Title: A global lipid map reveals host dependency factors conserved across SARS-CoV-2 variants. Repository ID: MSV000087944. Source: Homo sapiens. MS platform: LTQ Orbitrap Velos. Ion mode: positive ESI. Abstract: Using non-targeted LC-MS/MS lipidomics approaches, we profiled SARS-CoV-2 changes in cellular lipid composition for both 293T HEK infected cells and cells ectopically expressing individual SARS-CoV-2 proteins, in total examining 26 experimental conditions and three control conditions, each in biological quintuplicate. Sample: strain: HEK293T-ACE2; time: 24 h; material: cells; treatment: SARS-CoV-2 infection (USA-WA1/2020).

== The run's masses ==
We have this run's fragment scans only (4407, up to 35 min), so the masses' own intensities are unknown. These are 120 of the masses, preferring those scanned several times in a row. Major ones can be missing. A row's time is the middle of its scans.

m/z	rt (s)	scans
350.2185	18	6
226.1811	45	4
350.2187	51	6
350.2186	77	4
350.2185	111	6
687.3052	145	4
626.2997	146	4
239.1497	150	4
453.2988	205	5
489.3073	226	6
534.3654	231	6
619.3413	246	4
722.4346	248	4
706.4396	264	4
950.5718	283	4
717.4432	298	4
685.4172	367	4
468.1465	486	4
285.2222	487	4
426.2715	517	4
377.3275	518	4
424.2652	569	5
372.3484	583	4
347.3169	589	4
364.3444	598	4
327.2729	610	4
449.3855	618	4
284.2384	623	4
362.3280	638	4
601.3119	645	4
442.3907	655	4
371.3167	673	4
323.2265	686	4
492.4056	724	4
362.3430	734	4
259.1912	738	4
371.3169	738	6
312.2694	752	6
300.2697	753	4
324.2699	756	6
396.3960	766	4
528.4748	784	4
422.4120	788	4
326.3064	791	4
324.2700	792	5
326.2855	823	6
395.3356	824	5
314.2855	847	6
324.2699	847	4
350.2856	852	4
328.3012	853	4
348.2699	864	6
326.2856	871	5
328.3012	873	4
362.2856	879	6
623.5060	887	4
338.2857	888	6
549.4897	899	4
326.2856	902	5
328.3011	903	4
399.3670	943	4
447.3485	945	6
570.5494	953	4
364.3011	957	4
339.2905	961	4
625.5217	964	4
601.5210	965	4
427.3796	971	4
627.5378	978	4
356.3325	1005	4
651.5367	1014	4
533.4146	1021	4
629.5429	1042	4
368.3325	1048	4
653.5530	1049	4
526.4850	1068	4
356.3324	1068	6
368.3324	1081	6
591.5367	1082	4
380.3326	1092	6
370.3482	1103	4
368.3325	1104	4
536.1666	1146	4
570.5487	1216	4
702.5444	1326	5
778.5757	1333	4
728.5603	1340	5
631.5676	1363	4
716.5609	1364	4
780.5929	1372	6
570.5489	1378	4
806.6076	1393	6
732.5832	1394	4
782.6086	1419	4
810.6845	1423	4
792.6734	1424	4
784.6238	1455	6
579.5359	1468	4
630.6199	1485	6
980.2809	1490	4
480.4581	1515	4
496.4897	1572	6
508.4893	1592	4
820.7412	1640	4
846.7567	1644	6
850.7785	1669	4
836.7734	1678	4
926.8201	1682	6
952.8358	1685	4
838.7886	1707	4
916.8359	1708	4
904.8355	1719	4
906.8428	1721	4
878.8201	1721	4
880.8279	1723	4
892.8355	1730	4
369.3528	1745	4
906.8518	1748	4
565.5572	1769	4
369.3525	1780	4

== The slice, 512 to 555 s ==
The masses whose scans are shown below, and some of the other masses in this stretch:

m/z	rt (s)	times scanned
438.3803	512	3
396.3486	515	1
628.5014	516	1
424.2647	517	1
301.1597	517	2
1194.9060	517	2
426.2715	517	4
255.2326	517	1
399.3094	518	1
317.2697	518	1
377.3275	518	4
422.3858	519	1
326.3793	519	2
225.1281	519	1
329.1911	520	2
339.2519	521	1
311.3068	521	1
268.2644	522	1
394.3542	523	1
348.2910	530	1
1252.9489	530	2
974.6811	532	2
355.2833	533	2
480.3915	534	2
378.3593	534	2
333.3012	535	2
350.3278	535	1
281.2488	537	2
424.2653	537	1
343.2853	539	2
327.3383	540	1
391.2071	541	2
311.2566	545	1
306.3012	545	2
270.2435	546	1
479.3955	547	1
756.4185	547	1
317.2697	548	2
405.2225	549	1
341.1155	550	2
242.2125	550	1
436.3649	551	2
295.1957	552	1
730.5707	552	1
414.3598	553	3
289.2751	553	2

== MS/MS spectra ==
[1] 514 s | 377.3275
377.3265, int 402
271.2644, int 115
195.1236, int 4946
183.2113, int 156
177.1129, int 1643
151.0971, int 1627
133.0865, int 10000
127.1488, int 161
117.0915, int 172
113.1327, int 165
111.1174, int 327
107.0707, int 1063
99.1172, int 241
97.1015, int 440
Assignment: Ion C21H45O5+, likely [M+H]+ of C21H44O5; structure open.
Peak assignments:
97.1015: C7H13+
107.0707: C4H11O3+
151.0971: C6H15O4+
195.1236: C8H19O5+ loss of C13H26
377.3265: C21H45O5+ (precursor)

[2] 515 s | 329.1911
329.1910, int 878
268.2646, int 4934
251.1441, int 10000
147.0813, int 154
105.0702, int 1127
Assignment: Best ion formula, uncertain: C24H25O+. A better scan would help confirm this.
Peak assignments:
105.0702: C8H9+
251.1441: C18H19O+ loss of C6H6
329.1910: C24H25O+ (precursor)

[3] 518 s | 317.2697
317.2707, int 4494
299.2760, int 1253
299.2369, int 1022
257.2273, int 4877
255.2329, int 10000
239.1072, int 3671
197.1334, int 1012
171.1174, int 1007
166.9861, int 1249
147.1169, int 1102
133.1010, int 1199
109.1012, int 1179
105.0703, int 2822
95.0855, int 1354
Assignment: Ion C18H37O4+, likely [M+H]+ of C18H36O4; structure open.
Chance of each structure for C18H36O4 [M+H]+:
2-(2-hydroxyethoxy)ethyl tetradecanoate, CCCCCCCCCCCCCC(=O)OCCOCCO: 32%
9,10-Dihydroxystearic acid, CCCCCCCCC(O)C(O)CCCCCCCC(=O)O: 9%
other: 59%
Peak assignments:
95.0855: C7H11+
105.0703: C8H9+
109.1012: C8H13+
133.1010: C10H13+
147.1169: C11H15+
255.2329: C16H31O2+ loss of C2H6O2
317.2707: C18H37O4+ (precursor)

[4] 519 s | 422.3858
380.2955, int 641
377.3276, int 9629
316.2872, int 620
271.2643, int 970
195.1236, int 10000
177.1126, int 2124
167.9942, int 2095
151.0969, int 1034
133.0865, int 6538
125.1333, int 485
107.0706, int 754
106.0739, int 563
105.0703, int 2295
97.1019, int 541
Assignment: Ion C23H52NO5+, likely [M+NH4]+ of C23H48O5; structure open.
Chance of each structure for C23H48O5 [M+NH4]+:
2-[2-[2-(2-pentadecoxyethoxy)ethoxy]ethoxy]ethanol, CCCCCCCCCCCCCCCOCCOCCOCCOCCO: 45%
CCCCCCCCCCCC(C)CCOCCOCCOCCOCCO (in silico): 3%
other: 52%
Peak assignments:
97.1019: C7H13+
105.0703: C8H9+
107.0706: C4H11O3+
125.1333: C9H17+
151.0969: C6H15O4+
195.1236: C8H19O5+
377.3276: C21H45O5+ loss of C2H7N

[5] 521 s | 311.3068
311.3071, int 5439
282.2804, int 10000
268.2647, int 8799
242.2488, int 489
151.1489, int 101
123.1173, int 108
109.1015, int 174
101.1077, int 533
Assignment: Ion C19H39N2O+, likely [M+H]+ of C19H38N2O; structure open.
Peak assignments:
101.1077: C5H13N2+
242.2488: C15H32NO+ loss of C4H7N
268.2647: C17H34NO+ loss of C2H5N
282.2804: C18H36NO+ loss of CH3N
311.3071: C19H39N2O+ (precursor)

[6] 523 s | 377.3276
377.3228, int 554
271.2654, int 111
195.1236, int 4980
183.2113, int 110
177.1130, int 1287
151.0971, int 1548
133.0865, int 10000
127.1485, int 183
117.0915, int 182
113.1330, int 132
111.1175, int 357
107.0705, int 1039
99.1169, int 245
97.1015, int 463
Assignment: Ion C21H45O5+, likely [M+H]+ of C21H44O5; structure open.
Peak assignments:
97.1015: C7H13+
107.0705: C4H11O3+
151.0971: C6H15O4+
195.1236: C8H19O5+ loss of C13H26

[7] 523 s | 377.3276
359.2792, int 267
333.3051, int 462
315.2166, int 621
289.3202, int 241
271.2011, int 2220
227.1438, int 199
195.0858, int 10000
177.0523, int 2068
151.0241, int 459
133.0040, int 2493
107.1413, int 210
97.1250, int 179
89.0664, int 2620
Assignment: Ion formula C21H45O5+; adduct and structure open. A better scan would help confirm this. Much of the strong signal is not assigned to this ion.

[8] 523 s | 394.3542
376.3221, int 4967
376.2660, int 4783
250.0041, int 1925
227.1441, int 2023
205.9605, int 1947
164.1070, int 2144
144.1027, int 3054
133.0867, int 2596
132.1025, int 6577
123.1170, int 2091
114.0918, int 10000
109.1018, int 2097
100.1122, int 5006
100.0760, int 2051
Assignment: Ion formula C21H48NO5+; adduct and structure open. This ion alone may not settle the call.
Peak assignments:
109.1018: C8H13+
123.1170: C9H15+

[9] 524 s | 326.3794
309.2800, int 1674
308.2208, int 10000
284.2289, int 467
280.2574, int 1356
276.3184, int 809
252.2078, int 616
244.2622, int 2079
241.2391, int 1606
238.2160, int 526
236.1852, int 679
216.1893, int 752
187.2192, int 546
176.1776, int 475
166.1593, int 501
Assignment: Best ion formula, uncertain: C22H48N+. A better scan would help confirm this. Much of the strong signal is not assigned to this ion.

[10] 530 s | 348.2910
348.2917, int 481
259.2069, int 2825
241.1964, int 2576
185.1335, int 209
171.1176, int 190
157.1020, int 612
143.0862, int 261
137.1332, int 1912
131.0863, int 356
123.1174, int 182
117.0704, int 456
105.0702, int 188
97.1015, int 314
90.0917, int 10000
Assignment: Best ion formula, uncertain: C22H38NO2+.
Peak assignments:
90.0917: C4H12NO+
117.0704: C9H9+
137.1332: C10H17+
157.1020: C12H13+
259.2069: C18H27O+ loss of C4H11NO
348.2917: C22H38NO2+ (precursor)

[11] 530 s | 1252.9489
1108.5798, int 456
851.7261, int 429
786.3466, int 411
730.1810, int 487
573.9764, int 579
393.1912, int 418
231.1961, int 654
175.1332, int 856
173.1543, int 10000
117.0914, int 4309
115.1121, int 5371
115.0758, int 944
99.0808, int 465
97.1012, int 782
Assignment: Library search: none. No formula scored well. By mass alone: 173.1543 C10H21O2+, 117.0914 C6H13O2+, 115.1121 C7H15O+, 115.0758 C6H11O2+, 97.1012 C7H13+.

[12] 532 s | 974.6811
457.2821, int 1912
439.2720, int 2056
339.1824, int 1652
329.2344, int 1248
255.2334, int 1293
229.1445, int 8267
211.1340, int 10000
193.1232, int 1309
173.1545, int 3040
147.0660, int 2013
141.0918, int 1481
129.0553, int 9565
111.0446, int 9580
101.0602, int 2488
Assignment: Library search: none. No formula scored well. By mass alone: 173.1545 C10H21O2+, 147.0660 C6H11O4+, 141.0918 C8H13O2+, 129.0553 C6H9O3+, 111.0446 C6H7O2+, 101.0602 C5H9O2+.

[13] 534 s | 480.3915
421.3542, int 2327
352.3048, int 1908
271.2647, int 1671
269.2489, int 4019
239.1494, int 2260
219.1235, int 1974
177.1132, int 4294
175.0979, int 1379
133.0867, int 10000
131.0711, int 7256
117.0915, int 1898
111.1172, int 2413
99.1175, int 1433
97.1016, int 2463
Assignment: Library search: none. Ranked ion formulas (unconfirmed): C25H54NO7+ 0.44. By mass alone: 133.0867 C6H13O3+, 131.0711 C6H11O3+, 117.0915 C6H13O2+, 111.1172 C8H15+, 99.1175 C7H15+, 97.1016 C7H13+. Possible markers: 133.0867 (polyethylene glycol unit).

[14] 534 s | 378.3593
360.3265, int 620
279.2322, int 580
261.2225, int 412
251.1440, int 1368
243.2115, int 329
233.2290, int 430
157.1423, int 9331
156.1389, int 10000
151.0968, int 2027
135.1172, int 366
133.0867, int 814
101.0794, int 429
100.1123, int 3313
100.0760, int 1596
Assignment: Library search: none. No formula scored well. By mass alone: 156.1389 C9H18NO+, 133.0867 C6H13O3+, 100.1123 C6H14N+, 100.0760 C5H10NO+.

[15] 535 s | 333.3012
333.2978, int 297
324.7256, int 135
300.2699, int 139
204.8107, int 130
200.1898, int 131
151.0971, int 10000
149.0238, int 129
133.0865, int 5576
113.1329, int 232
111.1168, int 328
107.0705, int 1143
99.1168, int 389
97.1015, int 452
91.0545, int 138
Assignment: Tentatively 2-[2-(2-tridecoxyethoxy)ethoxy]ethanol, CCCCCCCCCCCCCOCCOCCOCCO or a related isomer (C19H40O4, [M+H]+).
Chance of each structure for C19H40O4 [M+H]+:
2-[2-(2-tridecoxyethoxy)ethoxy]ethanol, CCCCCCCCCCCCCOCCOCCOCCO: 30%
2-[2-[2-(11-methyldodecoxy)ethoxy]ethoxy]ethanol, CC(C)CCCCCCCCCCOCCOCCOCCO: 8%
other: 62%
Peak assignments:
97.1015: C7H13+
107.0705: C4H11O3+
151.0971: C6H15O4+ loss of C13H26
333.2978: C19H41O4+ (precursor)

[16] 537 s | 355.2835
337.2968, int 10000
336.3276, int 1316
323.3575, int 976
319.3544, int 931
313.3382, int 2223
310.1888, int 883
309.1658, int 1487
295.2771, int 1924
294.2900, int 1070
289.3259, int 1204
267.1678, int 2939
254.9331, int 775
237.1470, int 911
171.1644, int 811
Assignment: Elutes with scan 15, and the two masses fit one molecule, C19H40O4, as [M+H]+ there and [M+Na]+ here. That would make the ion C19H40NaO4+.

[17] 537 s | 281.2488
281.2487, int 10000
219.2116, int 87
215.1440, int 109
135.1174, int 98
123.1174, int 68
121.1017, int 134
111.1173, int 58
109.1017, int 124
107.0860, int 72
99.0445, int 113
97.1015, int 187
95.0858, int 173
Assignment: Ion formula C18H33O2+; adduct and structure open.
Peak assignments:
95.0858: C7H11+ loss of C11H22O2
97.1015: C7H13+ loss of C11H20O2
99.0445: C5H7O2+ loss of C13H26
107.0860: C8H11+ loss of C10H22O2
109.1017: C8H13+ loss of C10H20O2
111.1173: C8H15+ loss of C10H18O2
121.1017: C9H13+ loss of C9H20O2
123.1174: C9H15+ loss of C9H18O2
135.1174: C10H15+ loss of C8H18O2
219.2116: C16H27+ loss of C2H6O2
281.2487: C18H33O2+ (precursor)

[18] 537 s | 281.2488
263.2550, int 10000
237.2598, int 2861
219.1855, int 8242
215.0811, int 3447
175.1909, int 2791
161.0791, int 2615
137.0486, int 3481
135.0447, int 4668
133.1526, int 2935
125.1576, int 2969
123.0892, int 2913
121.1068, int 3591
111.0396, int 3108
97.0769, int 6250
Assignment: Best ion formula, uncertain: C18H33O2+. A better scan would help confirm this. Much of the strong signal is not assigned to this ion.

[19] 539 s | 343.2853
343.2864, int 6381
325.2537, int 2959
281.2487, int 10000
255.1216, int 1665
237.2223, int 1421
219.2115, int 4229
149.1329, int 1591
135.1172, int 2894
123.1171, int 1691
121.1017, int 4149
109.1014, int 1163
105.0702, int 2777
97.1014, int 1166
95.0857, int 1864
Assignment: Tentatively 2-(2-hydroxyethoxy)ethyl (Z)-hexadec-9-enoate, CCCCCCC=CCCCCCCCC(=O)OCCOCCO or a related isomer (C20H38O4, [M+H]+). Class: Fatty Acyls.
Peak assignments:
95.0857: C7H11+
97.1014: C7H13+
105.0702: C8H9+
109.1014: C8H13+
121.1017: C9H13+
123.1171: C9H15+
135.1172: C10H15+
149.1329: C11H17+
237.2223: C16H29O+ loss of C4H10O3
281.2487: C18H33O2+ loss of C2H6O2
343.2864: C20H39O4+ (precursor)

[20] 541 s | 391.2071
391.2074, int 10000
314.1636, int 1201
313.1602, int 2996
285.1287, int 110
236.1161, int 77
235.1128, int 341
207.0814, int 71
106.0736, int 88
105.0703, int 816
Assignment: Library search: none. No formula scored well. Neutral losses: C6H6 to 313.1602. By mass alone: 105.0703 C8H9+.

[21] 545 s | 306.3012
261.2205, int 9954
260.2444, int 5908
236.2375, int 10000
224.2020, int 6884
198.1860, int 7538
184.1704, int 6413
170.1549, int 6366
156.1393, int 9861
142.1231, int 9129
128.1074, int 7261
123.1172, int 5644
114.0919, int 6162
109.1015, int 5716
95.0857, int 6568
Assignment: Best ion formula, uncertain: C17H40NO3+. This ion alone may not settle the call.

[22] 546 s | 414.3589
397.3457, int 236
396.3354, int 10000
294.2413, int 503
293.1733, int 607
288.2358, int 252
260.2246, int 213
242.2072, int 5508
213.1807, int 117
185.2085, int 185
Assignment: Best ion formula, uncertain: C24H48NO4+. Much of the strong signal is not assigned to this ion.

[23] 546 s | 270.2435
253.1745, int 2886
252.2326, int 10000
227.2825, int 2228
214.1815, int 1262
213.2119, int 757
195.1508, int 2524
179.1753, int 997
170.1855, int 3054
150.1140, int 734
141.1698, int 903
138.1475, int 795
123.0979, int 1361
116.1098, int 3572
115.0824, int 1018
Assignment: Ion formula C16H32NO2+; adduct and structure open. Much of the strong signal is not assigned to this ion.

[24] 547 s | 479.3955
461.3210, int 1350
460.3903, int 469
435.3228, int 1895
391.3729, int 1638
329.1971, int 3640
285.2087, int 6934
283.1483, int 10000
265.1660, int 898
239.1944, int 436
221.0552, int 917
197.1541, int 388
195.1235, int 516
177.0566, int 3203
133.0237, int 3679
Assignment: Ion formula C26H55O7+; adduct and structure open. A better scan would help confirm this. Much of the strong signal is not assigned to this ion.

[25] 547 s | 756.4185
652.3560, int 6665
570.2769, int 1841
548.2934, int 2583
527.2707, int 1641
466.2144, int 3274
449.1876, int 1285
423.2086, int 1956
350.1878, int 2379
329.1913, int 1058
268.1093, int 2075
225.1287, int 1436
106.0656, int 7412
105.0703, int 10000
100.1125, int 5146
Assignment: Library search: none. No formula scored well. By mass alone: 106.0656 C7H8N+, 105.0703 C8H9+, 100.1125 C6H14N+.

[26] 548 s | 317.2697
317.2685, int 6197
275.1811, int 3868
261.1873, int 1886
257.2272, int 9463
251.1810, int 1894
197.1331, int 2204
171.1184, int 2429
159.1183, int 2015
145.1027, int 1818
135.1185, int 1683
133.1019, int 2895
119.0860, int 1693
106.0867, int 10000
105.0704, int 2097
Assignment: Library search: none. No formula scored well. By mass alone: 106.0867 C4H12NO2+, 105.0704 C8H9+.

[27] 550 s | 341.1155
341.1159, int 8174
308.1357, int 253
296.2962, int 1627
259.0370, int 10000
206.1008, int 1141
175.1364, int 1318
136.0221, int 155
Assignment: Ion C19H21N2S2+, likely [M+H]+ of C19H20N2S2; structure open.
Chance of each structure for C19H20N2S2 [M+H]+:
c1ccc2sc(Sc3ccc(NC4CCCCC4)cc3)nc2c1 (in silico): 16%
other: 84%
Peak assignments:
175.1364: C12H17N+•
206.1008: C12H16NS+ loss of C7H5NS
259.0370: C13H11N2S2+ loss of C6H10
341.1159: C19H21N2S2+ (precursor)

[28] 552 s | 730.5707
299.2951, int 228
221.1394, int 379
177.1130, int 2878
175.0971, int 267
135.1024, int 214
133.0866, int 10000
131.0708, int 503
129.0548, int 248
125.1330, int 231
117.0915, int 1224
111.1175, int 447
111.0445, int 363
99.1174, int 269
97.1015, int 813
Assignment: Ion C37H80NO12+, likely [M+NH4]+ of C37H76O12; structure open.
Chance of each structure for C37H76O12 [M+NH4]+:
CCCCCCCCCCCCCCCOCCOCCOCCOCCOCCOCCOCCOCCOCCOCCOCCO: 51%
other: 49%
Peak assignments:
97.1015: C7H13+
111.1175: C8H15+
117.0915: C6H13O2+
131.0708: C6H11O3+
133.0866: C6H13O3+
177.1130: C8H17O4+

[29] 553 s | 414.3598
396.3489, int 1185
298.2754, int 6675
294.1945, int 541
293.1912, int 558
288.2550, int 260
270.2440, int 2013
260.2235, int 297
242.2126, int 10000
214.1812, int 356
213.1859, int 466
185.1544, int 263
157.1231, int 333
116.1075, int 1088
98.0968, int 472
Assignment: Best ion formula, uncertain: C24H48NO4+. A better scan would help confirm this.
Peak assignments:
98.0968: C6H12N+
116.1075: C6H14NO+
213.1859: C13H25O2+
242.2126: C14H28NO2+ loss of C10H20O2
270.2440: C16H32NO2+ loss of C8H16O2
298.2754: C18H36NO2+ loss of C6H12O2
396.3489: C24H46NO3+ loss of H2O

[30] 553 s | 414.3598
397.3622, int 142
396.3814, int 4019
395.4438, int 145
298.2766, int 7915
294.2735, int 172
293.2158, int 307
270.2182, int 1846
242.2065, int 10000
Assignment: Best ion formula, uncertain: C24H48NO4+. Much of the strong signal is not assigned to this ion.

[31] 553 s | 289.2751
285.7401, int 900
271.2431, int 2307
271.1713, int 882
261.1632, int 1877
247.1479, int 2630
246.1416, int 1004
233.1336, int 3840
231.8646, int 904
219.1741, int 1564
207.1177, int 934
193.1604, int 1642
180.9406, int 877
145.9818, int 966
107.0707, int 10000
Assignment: Best ion formula, uncertain: C17H37O3+. A better scan would help confirm this.

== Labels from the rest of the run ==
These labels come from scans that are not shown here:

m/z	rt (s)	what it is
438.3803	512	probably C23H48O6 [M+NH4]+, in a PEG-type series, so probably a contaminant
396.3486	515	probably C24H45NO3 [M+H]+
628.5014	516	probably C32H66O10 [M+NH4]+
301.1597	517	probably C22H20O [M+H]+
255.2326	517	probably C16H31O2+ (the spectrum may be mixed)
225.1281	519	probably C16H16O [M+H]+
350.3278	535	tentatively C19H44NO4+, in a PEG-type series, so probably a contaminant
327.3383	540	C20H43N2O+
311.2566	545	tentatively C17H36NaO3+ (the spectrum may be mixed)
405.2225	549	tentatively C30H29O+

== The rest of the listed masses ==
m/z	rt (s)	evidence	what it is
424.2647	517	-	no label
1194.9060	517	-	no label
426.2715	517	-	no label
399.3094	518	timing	probably [M+Na]+ of the molecule that gives 377.3275 (C21H44O5), in a PEG-type series, so probably a contaminant
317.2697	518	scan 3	probably C18H36O4 [M+H]+
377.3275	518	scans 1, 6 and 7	probably C21H44O5 [M+H]+, in a PEG-type series, so probably a contaminant
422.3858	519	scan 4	probably C23H48O5 [M+NH4]+
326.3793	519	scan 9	tentatively C22H48N+ (the spectrum may be mixed)
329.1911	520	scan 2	tentatively C24H25O+
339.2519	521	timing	probably [M+Na]+ of the molecule that gives 317.2697 (C18H36O4)
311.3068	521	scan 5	probably C19H38N2O [M+H]+
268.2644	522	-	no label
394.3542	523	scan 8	probably C21H48NO5+, in a PEG-type series, so probably a contaminant
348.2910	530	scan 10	tentatively C22H38NO2+
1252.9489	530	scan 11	no label
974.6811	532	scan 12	no label
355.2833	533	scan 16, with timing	probably [M+Na]+ of the molecule that gives 333.3012 (tentatively 2-[2-(2-tridecoxyethoxy)ethoxy]ethanol or an isomer), usually a lab contaminant
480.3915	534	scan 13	no label
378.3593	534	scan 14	no label
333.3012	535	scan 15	tentatively 2-[2-(2-tridecoxyethoxy)ethoxy]ethanol or an isomer, C19H40O4 [M+H]+, usually a lab contaminant
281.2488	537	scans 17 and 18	C18H33O2+
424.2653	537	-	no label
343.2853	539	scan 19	tentatively 2-(2-hydroxyethoxy)ethyl (Z)-hexadec-9-enoate or an isomer, C20H38O4 [M+H]+, usually a lab contaminant
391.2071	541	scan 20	no label
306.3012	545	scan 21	tentatively C17H40NO3+, in a PEG-type series, so probably a contaminant
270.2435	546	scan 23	probably C16H32NO2+ (the spectrum may be mixed)
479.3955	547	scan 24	probably C26H55O7+ (the spectrum may be mixed), in a PEG-type series, so probably a contaminant
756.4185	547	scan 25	no label
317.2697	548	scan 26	no label
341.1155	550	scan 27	probably C19H20N2S2 [M+H]+
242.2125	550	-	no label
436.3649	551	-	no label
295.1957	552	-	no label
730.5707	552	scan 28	probably C37H76O12 [M+NH4]+
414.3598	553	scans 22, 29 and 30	tentatively C24H48NO4+ (the spectrum may be mixed)
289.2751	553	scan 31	tentatively C17H37O3+, in a PEG-type series, so probably a contaminant

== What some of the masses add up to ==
- At 518 s, 2 masses probably come from one molecule, C18H36O4: 317.2697 [M+H]+ and 339.2519 [M+Na]+.
- At 518 s, 2 masses probably come from one molecule, C21H44O5, in a PEG-type series, so probably a contaminant: 377.3275 [M+H]+ and 399.3094 [M+Na]+.
- At 535 s, 2 masses probably come from one molecule, tentatively 2-[2-(2-tridecoxyethoxy)ethoxy]ethanol or an isomer (C19H40O4), usually a lab contaminant: 333.3012 [M+H]+ and 355.2833 [M+Na]+.